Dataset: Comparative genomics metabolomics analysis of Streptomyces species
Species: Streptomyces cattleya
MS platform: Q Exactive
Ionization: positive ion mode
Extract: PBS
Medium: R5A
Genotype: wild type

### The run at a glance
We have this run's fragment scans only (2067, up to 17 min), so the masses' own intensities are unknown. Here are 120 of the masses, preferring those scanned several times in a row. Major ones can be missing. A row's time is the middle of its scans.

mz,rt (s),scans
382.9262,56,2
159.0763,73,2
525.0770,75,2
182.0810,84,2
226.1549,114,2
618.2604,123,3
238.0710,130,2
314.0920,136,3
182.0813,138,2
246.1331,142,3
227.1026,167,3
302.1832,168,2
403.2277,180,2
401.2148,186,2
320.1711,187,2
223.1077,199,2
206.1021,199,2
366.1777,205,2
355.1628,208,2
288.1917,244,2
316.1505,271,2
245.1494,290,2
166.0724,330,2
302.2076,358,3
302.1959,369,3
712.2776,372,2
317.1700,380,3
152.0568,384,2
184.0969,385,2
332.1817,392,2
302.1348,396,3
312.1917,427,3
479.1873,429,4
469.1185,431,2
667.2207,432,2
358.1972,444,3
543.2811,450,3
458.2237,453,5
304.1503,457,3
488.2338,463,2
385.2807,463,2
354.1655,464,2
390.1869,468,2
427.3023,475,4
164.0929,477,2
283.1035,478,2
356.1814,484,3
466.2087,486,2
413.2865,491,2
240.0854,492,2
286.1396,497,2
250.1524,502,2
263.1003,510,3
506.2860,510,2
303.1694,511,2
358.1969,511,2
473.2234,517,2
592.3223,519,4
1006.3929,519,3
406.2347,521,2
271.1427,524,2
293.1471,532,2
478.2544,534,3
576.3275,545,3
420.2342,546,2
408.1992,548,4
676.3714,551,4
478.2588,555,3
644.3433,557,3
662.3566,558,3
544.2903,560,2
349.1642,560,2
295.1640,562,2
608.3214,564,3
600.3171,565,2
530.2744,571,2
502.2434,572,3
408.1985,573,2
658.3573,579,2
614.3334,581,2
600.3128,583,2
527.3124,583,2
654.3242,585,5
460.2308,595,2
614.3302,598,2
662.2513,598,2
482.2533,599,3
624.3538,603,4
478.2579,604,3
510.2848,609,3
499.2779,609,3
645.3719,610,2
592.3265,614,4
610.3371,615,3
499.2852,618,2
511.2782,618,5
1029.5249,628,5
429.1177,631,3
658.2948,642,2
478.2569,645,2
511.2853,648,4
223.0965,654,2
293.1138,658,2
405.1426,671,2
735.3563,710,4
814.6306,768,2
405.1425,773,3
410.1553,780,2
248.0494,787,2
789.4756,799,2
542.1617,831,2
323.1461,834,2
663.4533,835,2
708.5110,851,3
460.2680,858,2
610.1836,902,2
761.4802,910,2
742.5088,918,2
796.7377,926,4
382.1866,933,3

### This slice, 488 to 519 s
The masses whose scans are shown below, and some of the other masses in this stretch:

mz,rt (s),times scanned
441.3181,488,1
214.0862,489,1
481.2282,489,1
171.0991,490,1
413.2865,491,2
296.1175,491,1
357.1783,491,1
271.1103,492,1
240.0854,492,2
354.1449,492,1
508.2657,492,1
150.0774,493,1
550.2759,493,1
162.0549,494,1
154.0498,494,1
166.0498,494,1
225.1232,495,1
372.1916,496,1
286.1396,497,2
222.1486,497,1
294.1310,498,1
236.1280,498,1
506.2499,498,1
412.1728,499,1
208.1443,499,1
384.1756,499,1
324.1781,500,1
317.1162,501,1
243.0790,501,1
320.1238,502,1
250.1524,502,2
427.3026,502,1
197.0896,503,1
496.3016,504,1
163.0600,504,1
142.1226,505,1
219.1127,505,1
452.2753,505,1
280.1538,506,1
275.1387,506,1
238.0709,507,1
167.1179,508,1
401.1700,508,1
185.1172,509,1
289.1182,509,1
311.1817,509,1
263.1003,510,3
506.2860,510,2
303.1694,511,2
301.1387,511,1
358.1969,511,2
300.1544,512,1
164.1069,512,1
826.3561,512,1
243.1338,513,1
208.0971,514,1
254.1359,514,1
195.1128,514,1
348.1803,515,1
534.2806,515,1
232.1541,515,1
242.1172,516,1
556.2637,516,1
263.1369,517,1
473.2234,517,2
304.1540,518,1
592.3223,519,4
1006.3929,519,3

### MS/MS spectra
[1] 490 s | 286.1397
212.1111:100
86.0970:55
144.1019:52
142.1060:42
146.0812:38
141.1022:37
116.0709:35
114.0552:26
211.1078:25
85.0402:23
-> Ion C12H20N3O5+, likely [M+H]+ of C12H19N3O5; structure open. This scan alone may not settle the call.
Fragment ions:
211.1078 C10H15N2O3+ loss of C2H5NO2
146.0812 C6H12NO3+
144.1019 C7H14NO2+
141.1022 C7H13N2O+
116.0709 C5H10NO2+
114.0552 C5H8NO2+
86.0970 C5H12N+
85.0402 C3H5N2O+

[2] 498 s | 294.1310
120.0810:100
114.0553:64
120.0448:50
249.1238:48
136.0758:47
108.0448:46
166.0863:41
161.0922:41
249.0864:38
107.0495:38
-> Small ions: 161.0922 C6H13N2O3+, 136.0758 C8H10NO+, 120.0810 C8H10N+, 114.0553 C5H8NO2+, 108.0448 C6H6NO+, 107.0495 C7H7O+. No formula scored well. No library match.

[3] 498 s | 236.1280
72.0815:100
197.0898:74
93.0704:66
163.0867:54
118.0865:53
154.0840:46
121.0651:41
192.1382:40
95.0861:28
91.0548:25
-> Ion C13H18NO3+, likely [M+H]+ of C13H17NO3; structure open.
Fragment ions:
192.1382 C12H18NO+ loss of CO2
121.0651 C8H9O+
118.0865 C5H12NO2+
95.0861 C7H11+
93.0704 C7H9+
91.0548 C7H7+
72.0815 C4H10N+

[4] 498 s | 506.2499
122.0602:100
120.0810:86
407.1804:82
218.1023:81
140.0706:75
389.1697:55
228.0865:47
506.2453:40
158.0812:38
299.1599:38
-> [M+H]+ of C25H35N3O8; a weak lead is Detoxin C1, CC(=O)NC(Cc1ccccc1)C(=O)OC(CC(=O)O)C1C(OC(C)=O)CCN1C(=O)C(N)C(C)C or something close to it. Class: Peptidomimetics.
Candidates for C25H35N3O8 [M+H]+, with the chance of each:
Detoxin C1, CC(=O)NC(Cc1ccccc1)C(=O)OC(CC(=O)O)C1C(OC(C)=O)CCN1C(=O)C(N)C(C)C 0.42
none of these 0.58
Fragment ions:
506.2453 C25H36N3O8+ precursor
299.1599 C14H23N2O5+
228.0865 C10H14NO5+
218.1023 C9H16NO5+
158.0812 C7H12NO3+
140.0706 C7H10NO2+
122.0602 C7H8NO+
120.0810 C8H10N+

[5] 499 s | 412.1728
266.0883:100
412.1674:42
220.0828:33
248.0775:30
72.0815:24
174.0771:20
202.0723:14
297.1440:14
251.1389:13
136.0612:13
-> Small ions: 72.0815 C4H10N+. No formula scored well. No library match.

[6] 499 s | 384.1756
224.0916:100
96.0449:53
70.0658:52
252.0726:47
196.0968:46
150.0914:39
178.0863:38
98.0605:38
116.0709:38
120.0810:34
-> Small ions: 150.0914 C9H12NO+, 120.0810 C8H10N+, 116.0709 C5H10NO2+, 98.0605 C5H8NO+, 96.0449 C5H6NO+, 70.0658 C4H8N+. No formula scored well. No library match.

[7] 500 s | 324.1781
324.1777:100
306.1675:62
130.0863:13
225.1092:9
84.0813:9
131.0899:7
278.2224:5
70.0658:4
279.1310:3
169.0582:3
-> Best ion formula, uncertain: C15H27NNaO5+.
Fragment ions:
324.1777 C15H27NNaO5+ precursor
306.1675 C15H25NNaO4+ loss of H2O
225.1092 C10H18NaO4+ loss of C5H9NO
130.0863 C6H12NO2+
84.0813 C5H10N+
70.0658 C4H8N+

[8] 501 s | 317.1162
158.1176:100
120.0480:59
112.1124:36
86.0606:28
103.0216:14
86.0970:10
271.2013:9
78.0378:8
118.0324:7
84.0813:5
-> Tentative formulas, best first: C13H21N2O5S+ 0.81. The first would be C13H20N2O5S as [M+H]+. If C13H21N2O5S+: fragments: 158.1176 C8H16NO2+, 120.0480 C4H10NOS+, 118.0324 C4H8NOS+, 112.1124 C7H14N+, 103.0216 C4H7OS+, 86.0970 C5H12N+, 86.0606 C4H8NO+, 84.0813 C5H10N+, 78.0378 C2H8NS+. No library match.

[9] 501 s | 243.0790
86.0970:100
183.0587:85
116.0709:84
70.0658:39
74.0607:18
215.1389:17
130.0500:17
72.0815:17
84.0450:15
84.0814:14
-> Neutral losses: C2H4O2 to 183.0587. Tentative formulas, best first: C10H15N2O3S+ 0.76. The first would be C10H14N2O3S as [M+H]+. If C10H15N2O3S+: peaks explained: 183.0587 C8H11N2OS+, 130.0500 C5H8NO3+, 116.0709 C5H10NO2+, 86.0970 C5H12N+, 84.0814 C5H10N+, 84.0450 C4H6NO+, 74.0607 C3H8NO+, 72.0815 C4H10N+, 70.0658 C4H8N+. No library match.

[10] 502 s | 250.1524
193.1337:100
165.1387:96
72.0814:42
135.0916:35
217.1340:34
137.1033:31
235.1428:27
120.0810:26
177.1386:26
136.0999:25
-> Small ions: 165.1387 C10H17N2+, 72.0814 C4H10N+. No formula scored well. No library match.

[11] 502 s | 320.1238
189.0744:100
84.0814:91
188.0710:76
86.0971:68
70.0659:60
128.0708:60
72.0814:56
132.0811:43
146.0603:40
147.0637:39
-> [M+H]+ of C15H17N3O5; a weak lead is aspartyltryptophan, NC(CC(=O)O)C(=O)NC(Cc1c[nH]c2ccccc12)C(=O)O or something close to it.
Fragment ions:
188.0710 C11H10NO2+
146.0603 C9H8NO+
132.0811 C9H10N+
128.0708 C6H10NO2+
86.0971 C5H12N+
84.0814 C5H10N+
72.0814 C4H10N+
70.0659 C4H8N+

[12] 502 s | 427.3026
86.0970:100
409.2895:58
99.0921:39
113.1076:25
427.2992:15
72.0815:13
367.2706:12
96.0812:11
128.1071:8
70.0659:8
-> [M+H]+ of C20H38N6O4; a weak lead is leupeptin, CC(=O)NC(CC(C)C)C(=O)NC(CC(C)C)C(=O)NC(C=O)CCCNC(=N)N or something close to it.
Candidates for C20H38N6O4 [M+H]+, with the chance of each:
leupeptin, CC(=O)NC(CC(C)C)C(=O)NC(CC(C)C)C(=O)NC(C=O)CCCNC(=N)N 0.33
none of these 0.67
Fragment ions:
427.2992 C20H39N6O4+ precursor
367.2706 C19H35N4O3+ loss of CH4N2O
128.1071 C7H14NO+
113.1076 C6H13N2+
99.0921 C5H11N2+
96.0812 C6H10N+
86.0970 C5H12N+
72.0815 C4H10N+
70.0659 C4H8N+

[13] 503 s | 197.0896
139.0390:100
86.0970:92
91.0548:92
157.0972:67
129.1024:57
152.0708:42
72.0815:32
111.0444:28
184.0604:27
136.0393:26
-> Small ions: 157.0972 C7H13N2O2+, 129.1024 C6H13N2O+, 86.0970 C5H12N+, 72.0815 C4H10N+. No formula scored well. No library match.

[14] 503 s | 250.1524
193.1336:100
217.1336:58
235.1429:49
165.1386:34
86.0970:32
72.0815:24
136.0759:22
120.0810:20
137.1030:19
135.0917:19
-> Small ions: 165.1386 C10H17N2+, 86.0970 C5H12N+, 72.0815 C4H10N+. No formula scored well. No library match.

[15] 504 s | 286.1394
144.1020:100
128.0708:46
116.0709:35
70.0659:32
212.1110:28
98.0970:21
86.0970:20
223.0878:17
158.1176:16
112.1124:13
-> Best ion formula, uncertain: C12H20N3O5+. This scan alone may not settle the call.
Fragment ions:
158.1176 C8H16NO2+
144.1020 C7H14NO2+
128.0708 C6H10NO2+
116.0709 C5H10NO2+
112.1124 C7H14N+
98.0970 C6H12N+
86.0970 C5H12N+
70.0659 C4H8N+

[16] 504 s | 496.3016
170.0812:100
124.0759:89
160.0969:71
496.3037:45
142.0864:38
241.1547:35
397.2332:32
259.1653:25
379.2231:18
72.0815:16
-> Small ions: 170.0812 C8H12NO3+, 160.0969 C7H14NO3+, 142.0864 C7H12NO2+, 124.0759 C7H10NO+, 72.0815 C4H10N+. Tentative formulas, best first: C25H42N3O7+ 0.46. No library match.

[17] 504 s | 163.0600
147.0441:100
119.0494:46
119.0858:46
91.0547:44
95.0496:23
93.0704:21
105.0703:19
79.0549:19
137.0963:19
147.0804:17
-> Best ion formula, uncertain: C6H11O5+. Much of the strong signal is not assigned to this ion.

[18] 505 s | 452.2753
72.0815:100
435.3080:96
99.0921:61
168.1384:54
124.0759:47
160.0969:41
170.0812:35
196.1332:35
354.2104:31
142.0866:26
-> Small ions: 170.0812 C8H12NO3+, 168.1384 C10H18NO+, 160.0969 C7H14NO3+, 142.0866 C7H12NO2+, 124.0759 C7H10NO+, 99.0921 C5H11N2+, 72.0815 C4H10N+. No formula scored well. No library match.

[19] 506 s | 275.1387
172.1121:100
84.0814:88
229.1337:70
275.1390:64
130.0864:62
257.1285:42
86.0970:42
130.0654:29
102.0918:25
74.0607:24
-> Ion C15H19N2O3+, likely [M+H]+ of C15H18N2O3; structure open.
Candidates for C15H18N2O3 [M+H]+, with the chance of each:
CC(C)C(NCC(=O)c1c[nH]c2ccccc12)C(=O)O (in silico) 0.12
none of these 0.88
Fragment ions:
275.1390 C15H19N2O3+ precursor
257.1285 C15H17N2O2+ loss of H2O
229.1337 C14H17N2O+ loss of CH2O2
172.1121 C12H14N+
130.0864 C6H12NO2+
130.0654 C9H8N+
102.0918 C5H12NO+
86.0970 C5H12N+
84.0814 C5H10N+
74.0607 C3H8NO+

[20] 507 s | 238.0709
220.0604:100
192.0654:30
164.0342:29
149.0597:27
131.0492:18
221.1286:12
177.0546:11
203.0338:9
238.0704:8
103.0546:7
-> Ion C11H12NO5+, likely [M+H]+ of C11H11NO5; structure open. Class: Organooxygen compounds.
Fragment ions:
238.0704 C11H12NO5+ precursor
220.0604 C11H10NO4+ loss of H2O
203.0338 C11H7O4+ loss of H2O + NH3
192.0654 C10H10NO3+ loss of CH2O2
177.0546 C10H9O3+ loss of CH3NO2
164.0342 C8H6NO3+ loss of C3H6O2
149.0597 C9H9O2+ loss of C2H3NO3
131.0492 C9H7O+
103.0546 C8H7+

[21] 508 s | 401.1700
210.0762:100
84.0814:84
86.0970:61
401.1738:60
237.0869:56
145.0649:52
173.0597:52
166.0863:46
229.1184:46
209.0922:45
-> Tentative formulas, best first: C21H25N2O6+ 0.75. The first would be C21H24N2O6 as [M+H]+. If C21H25N2O6+: assigned product ions: 237.0869 C11H13N2O4+, 229.1184 C10H17N2O4+, 210.0762 C10H12NO4+, 209.0922 C10H13N2O3+, 173.0597 C11H9O2+, 166.0863 C9H12NO2+, 145.0649 C10H9O+, 86.0970 C5H12N+, 84.0814 C5H10N+. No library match.

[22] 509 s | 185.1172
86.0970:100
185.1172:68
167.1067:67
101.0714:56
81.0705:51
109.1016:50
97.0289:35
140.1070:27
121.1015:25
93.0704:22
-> Neutral losses: H2O to 167.1067, CH2O2 + H2O to 121.1015. Small ions: 140.1070 C8H14NO+, 121.1015 C9H13+, 109.1016 C8H13+, 97.0289 C5H5O2+, 93.0704 C7H9+, 81.0705 C6H9+. No formula scored well. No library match.

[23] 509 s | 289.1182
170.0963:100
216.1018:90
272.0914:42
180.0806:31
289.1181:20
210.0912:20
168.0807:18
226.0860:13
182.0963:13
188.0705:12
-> [M+H]+ of C15H16N2O4; best candidate, uncertain: O=C(O)CCC1NC(C(=O)O)Cc2c1[nH]c1ccccc21. Class: Harmala alkaloids.
Candidates for C15H16N2O4 [M+H]+, with the chance of each:
O=C(O)CCC1NC(C(=O)O)Cc2c1[nH]c1ccccc21 0.57
O=C(O)CCC1(C(=O)O)NCCc2c1[nH]c1ccccc21 0.04
none of these 0.39
Fragment ions:
289.1181 C15H17N2O4+ precursor
272.0914 C15H14NO4+ loss of NH3
226.0860 C14H12NO2+ loss of CH5NO2
216.1018 C13H14NO2+ loss of C2H3NO2
210.0912 C14H12NO+ loss of CH5NO3
188.0705 C11H10NO2+
182.0963 C13H12N+
180.0806 C13H10N+
170.0963 C12H12N+
168.0807 C12H10N+

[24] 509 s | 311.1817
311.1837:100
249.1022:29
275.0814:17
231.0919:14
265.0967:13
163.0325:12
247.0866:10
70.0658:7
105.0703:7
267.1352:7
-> Small ions: 105.0703 C8H9+, 70.0658 C4H8N+. No formula scored well. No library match.

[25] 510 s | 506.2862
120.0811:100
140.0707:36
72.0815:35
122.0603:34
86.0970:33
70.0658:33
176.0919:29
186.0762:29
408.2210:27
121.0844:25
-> Ion C26H40N3O7+, likely [M+H]+ of C26H39N3O7; structure open.
Fragment ions:
186.0762 C8H12NO4+
176.0919 C7H14NO4+
140.0707 C7H10NO2+
122.0603 C7H8NO+
120.0811 C8H10N+
86.0970 C5H12N+
72.0815 C4H10N+
70.0658 C4H8N+

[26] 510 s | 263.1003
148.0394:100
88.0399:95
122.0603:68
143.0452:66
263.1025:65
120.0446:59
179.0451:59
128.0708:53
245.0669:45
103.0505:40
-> Small ions: 143.0452 C5H7N2O3+, 128.0708 C6H10NO2+, 122.0603 C7H8NO+, 103.0505 C3H7N2O2+, 88.0399 C3H6NO2+. Tentative formulas, best first: C11H16N2NaO4+ 0.17. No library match.

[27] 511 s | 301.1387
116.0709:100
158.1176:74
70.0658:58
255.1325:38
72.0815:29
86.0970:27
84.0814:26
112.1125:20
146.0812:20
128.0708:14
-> Ion C13H21N2O6+, likely [M+H]+ of C13H20N2O6; structure open. Class: Carboxylic acids and derivatives. This scan alone may not settle the call.
Candidates for C13H20N2O6 [M+H]+, with the chance of each:
CCC(C)C(NC(=O)C(=O)O)C(=O)N1CCCC1C(=O)O (in silico) 0.06
CC(C)CC(NC(=O)C(=O)O)C(=O)N1CCCC1C(=O)O (in silico) 0.04
none of these 0.90
Fragment ions:
158.1176 C8H16NO2+
146.0812 C6H12NO3+
128.0708 C6H10NO2+
116.0709 C5H10NO2+
112.1125 C7H14N+
86.0970 C5H12N+
84.0814 C5H10N+
72.0815 C4H10N+
70.0658 C4H8N+

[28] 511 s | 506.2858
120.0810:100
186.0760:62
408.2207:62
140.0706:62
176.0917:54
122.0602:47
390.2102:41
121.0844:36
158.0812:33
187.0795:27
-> Ion C26H40N3O7+, likely [M+H]+ of C26H39N3O7; structure open.
Fragment ions:
186.0760 C8H12NO4+
176.0917 C7H14NO4+
158.0812 C7H12NO3+
140.0706 C7H10NO2+
122.0602 C7H8NO+
120.0810 C8H10N+

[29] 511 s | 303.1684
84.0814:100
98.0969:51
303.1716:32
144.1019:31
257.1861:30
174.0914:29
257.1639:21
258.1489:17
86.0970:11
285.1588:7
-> Neutral losses: CH2O2 to 257.1639. Small ions: 144.1019 C7H14NO2+, 98.0969 C6H12N+, 86.0970 C5H12N+, 84.0814 C5H10N+. No formula scored well. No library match.

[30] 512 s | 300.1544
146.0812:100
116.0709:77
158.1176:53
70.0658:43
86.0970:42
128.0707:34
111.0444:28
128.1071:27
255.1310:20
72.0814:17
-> Small ions: 158.1176 C8H16NO2+, 146.0812 C6H12NO3+, 128.1071 C7H14NO+, 128.0707 C6H10NO2+, 116.0709 C5H10NO2+, 111.0444 C6H7O2+, 86.0970 C5H12N+, 72.0814 C4H10N+, 70.0658 C4H8N+. No formula scored well. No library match.

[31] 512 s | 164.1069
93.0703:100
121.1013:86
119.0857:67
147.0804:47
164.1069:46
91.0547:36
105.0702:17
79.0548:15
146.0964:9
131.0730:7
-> Composition C10H14NO+; not identified further.
Fragment ions:
164.1069 C10H14NO+ precursor
147.0804 C10H11O+ loss of NH3
146.0964 C10H12N+ loss of H2O
121.1013 C9H13+ loss of HNCO
119.0857 C9H11+ loss of CH3NO
105.0702 C8H9+ loss of C2H5NO
93.0703 C7H9+ loss of C3H5NO
91.0547 C7H7+ loss of C3H7NO
79.0548 C6H7+ loss of C4H7NO

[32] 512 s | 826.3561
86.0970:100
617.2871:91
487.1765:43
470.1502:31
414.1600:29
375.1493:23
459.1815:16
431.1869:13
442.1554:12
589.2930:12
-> Small ions: 86.0970 C5H12N+. No formula scored well. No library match.

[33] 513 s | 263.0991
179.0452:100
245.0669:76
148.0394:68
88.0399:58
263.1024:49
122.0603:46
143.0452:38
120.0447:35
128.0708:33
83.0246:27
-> Small ions: 143.0452 C5H7N2O3+, 128.0708 C6H10NO2+, 122.0603 C7H8NO+, 88.0399 C3H6NO2+, 83.0246 C3H3N2O+. No formula scored well. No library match.

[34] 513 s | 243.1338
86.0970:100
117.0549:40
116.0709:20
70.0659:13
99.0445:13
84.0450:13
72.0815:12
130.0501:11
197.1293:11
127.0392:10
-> Ion C11H19N2O4+, likely [M+H]+ of C11H18N2O4; structure open.
Fragment ions:
197.1293 C10H17N2O2+ loss of CH2O2
130.0501 C5H8NO3+
127.0392 C6H7O3+
117.0549 C5H9O3+
116.0709 C5H10NO2+
99.0445 C5H7O2+
86.0970 C5H12N+
84.0450 C4H6NO+
72.0815 C4H10N+
70.0659 C4H8N+

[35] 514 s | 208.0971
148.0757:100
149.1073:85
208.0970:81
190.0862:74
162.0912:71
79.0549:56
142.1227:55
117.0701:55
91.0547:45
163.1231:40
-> Composition C11H14NO3+; not identified further.
Fragment ions:
208.0970 C11H14NO3+ precursor
190.0862 C11H12NO2+ loss of H2O
162.0912 C10H12NO+ loss of CH2O2
148.0757 C9H10NO+ loss of C2H4O2
117.0701 C9H9+ loss of C2H5NO3
91.0547 C7H7+
79.0549 C6H7+

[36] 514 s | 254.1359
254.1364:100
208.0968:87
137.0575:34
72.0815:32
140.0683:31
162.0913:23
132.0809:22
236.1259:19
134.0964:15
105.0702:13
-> Ion C11H21NNaO4+, likely [M+Na]+ of C11H21NO4; structure open. Another ion of the same compound would help confirm this.
Fragment ions:
254.1364 C11H21NNaO4+ precursor
236.1259 C11H19NNaO3+ loss of H2O
162.0913 C10H12NO+
140.0683 C5H11NNaO2+
137.0575 C6H10NaO2+
134.0964 C9H12N+
132.0809 C9H10N+
105.0702 C8H9+
72.0815 C4H10N+

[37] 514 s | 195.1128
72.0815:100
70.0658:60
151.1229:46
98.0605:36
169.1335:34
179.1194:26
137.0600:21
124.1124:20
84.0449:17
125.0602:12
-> Ion C10H15N2O2+, likely [M+H]+ of C10H14N2O2; structure open.
Fragment ions:
151.1229 C9H15N2+ loss of CO2
137.0600 C8H9O2+ loss of C2H6N2
125.0602 C7H9O2+ loss of C3H6N2
124.1124 C8H14N+ loss of C2HNO2
98.0605 C5H8NO+ loss of C5H7NO
84.0449 C4H6NO+
72.0815 C4H10N+
70.0658 C4H8N+

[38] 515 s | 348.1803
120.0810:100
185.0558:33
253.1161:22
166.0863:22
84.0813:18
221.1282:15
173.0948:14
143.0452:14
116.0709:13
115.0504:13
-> Ion C19H26NO5+, likely [M+H]+ of C19H25NO5; structure open.
Fragment ions:
166.0863 C9H12NO2+
120.0810 C8H10N+
116.0709 C5H10NO2+
84.0813 C5H10N+

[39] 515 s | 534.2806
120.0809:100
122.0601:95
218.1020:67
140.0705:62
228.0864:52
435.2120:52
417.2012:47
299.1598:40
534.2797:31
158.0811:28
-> [M+H]+ of C27H39N3O8; a weak lead is CC(=O)OC1CCN(C(=O)C(N)C(C)C)C1C(CC(=O)O)OC(=O)C(Cc1ccccc1)NC(=O)C(C)C or something close to it.
Candidates for C27H39N3O8 [M+H]+, with the chance of each:
CC(=O)OC1CCN(C(=O)C(N)C(C)C)C1C(CC(=O)O)OC(=O)C(Cc1ccccc1)NC(=O)C(C)C 0.40
none of these 0.60
Fragment ions:
534.2797 C27H40N3O8+ precursor
435.2120 C22H31N2O7+ loss of C5H9NO
299.1598 C14H23N2O5+
228.0864 C10H14NO5+
218.1020 C9H16NO5+
158.0811 C7H12NO3+
140.0705 C7H10NO2+
122.0601 C7H8NO+
120.0809 C8H10N+

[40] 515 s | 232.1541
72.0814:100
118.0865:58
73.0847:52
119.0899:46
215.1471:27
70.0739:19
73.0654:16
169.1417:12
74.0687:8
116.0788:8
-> Elutes with scan 36, and together they fit one molecule, C11H21NO4, as [M+Na]+ there and [M+H]+ here. So this ion is probably C11H22NO4+.
Fragment ions:
118.0865 C5H12NO2+
73.0654 C4H9O+
72.0814 C4H10N+

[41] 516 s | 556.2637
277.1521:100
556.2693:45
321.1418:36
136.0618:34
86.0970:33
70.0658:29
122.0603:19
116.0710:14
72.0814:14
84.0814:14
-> Comes out with scan 39, and the two masses fit one molecule, C27H39N3O8, as [M+H]+ there and [M+Na]+ here. [M+Na]+ of C27H39N3O8; a weak lead is CC(=O)OC1CCN(C(=O)C(N)C(C)C)C1C(CC(=O)O)OC(=O)C(Cc1ccccc1)NC(=O)C(C)C or something close to it. Another ion of the same compound would help confirm this.
Fragment ions:
556.2693 C27H39N3NaO8+ precursor
321.1418 C14H22N2NaO5+
277.1521 C13H22N2NaO3+
122.0603 C7H8NO+
116.0710 C5H10NO2+
86.0970 C5H12N+
84.0814 C5H10N+
72.0814 C4H10N+
70.0658 C4H8N+

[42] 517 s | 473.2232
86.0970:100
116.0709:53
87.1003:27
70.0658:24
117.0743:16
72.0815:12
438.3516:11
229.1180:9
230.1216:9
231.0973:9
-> Small ions: 116.0709 C5H10NO2+, 86.0970 C5H12N+, 72.0815 C4H10N+, 70.0658 C4H8N+. No formula scored well. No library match.

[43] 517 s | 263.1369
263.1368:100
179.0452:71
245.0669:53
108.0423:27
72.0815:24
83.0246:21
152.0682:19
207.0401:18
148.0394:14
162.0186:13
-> Best ion formula, uncertain: C12H20N2NaO3+. This scan alone may not settle the call.

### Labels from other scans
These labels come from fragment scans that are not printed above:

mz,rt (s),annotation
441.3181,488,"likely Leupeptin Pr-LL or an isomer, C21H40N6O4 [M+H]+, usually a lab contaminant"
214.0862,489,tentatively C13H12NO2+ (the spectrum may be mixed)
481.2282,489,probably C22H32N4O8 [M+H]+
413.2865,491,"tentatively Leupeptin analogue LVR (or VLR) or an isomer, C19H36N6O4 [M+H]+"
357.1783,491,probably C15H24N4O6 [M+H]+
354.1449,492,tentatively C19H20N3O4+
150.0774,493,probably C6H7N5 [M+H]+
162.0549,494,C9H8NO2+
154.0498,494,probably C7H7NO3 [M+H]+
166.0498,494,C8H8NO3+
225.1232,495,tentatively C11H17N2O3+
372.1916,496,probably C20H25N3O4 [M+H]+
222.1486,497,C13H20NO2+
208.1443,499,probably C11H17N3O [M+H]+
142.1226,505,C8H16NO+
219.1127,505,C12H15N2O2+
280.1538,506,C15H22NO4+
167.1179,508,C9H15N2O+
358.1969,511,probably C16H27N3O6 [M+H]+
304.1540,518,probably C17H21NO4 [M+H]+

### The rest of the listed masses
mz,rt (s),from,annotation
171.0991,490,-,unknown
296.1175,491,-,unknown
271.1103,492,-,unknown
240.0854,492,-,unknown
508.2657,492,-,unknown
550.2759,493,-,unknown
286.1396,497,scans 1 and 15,probably C12H19N3O5 [M+H]+
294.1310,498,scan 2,unknown
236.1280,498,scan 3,probably C13H17NO3 [M+H]+
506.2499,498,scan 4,"tentatively Detoxin C1 or an isomer, C25H35N3O8 [M+H]+"
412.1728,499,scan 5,unknown
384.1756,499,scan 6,unknown
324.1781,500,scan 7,tentatively C15H27NNaO5+
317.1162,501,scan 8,unknown
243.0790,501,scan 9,unknown
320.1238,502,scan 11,"tentatively aspartyltryptophan or an isomer, C15H17N3O5 [M+H]+"
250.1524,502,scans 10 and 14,unknown
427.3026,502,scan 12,"tentatively leupeptin or an isomer, C20H38N6O4 [M+H]+"
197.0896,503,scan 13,unknown
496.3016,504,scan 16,unknown
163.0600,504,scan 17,tentatively C6H11O5+ (the spectrum may be mixed)
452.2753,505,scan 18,unknown
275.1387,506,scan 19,probably C15H18N2O3 [M+H]+
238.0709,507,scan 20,probably C11H11NO5 [M+H]+
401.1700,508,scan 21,unknown
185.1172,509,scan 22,unknown
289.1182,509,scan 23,"tentatively O=C(O)CCC1NC(C(=O)O)Cc2c1[nH]c1ccccc21, C15H16N2O4 [M+H]+"
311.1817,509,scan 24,unknown
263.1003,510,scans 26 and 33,unknown
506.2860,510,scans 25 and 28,probably C26H39N3O7 [M+H]+
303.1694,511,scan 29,unknown
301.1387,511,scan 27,probably C13H20N2O6 [M+H]+
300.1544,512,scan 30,unknown
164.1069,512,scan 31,C10H14NO+
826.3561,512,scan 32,unknown
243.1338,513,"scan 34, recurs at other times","probably C11H18N2O4 [M+H]+ (perhaps background, or a peak's tail)"
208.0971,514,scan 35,C11H14NO3+
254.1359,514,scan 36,probably C11H21NO4 [M+Na]+
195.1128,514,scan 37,probably C10H14N2O2 [M+H]+
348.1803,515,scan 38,probably C19H25NO5 [M+H]+
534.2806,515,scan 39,"tentatively CC(=O)OC1CCN(C(=O)C(N)C(C)C)C1C(CC(=O)O)OC(=O)C(Cc1ccccc1)NC(=O)C(C)C or an isomer, C27H39N3O8 [M+H]+"
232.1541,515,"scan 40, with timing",probably [M+H]+ of the molecule that gives 254.1359 (C11H21NO4)
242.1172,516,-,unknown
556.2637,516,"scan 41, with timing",probably [M+Na]+ of the molecule that gives 534.2806 (C27H39N3O8)
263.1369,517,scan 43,tentatively C12H20N2NaO3+
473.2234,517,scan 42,unknown
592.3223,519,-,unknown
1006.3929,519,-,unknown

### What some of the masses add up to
- At 514 s, 2 masses probably come from one molecule, C11H21NO4: 254.1359 [M+Na]+ and 232.1541 [M+H]+.
- At 515 s, 2 masses probably come from one molecule, tentatively CC(=O)OC1CCN(C(=O)C(N)C(C)C)C1C(CC(=O)O)OC(=O)C(Cc1ccccc1)NC(=O)C(C)C or an isomer (C27H39N3O8): 534.2806 [M+H]+ and 556.2637 [M+Na]+.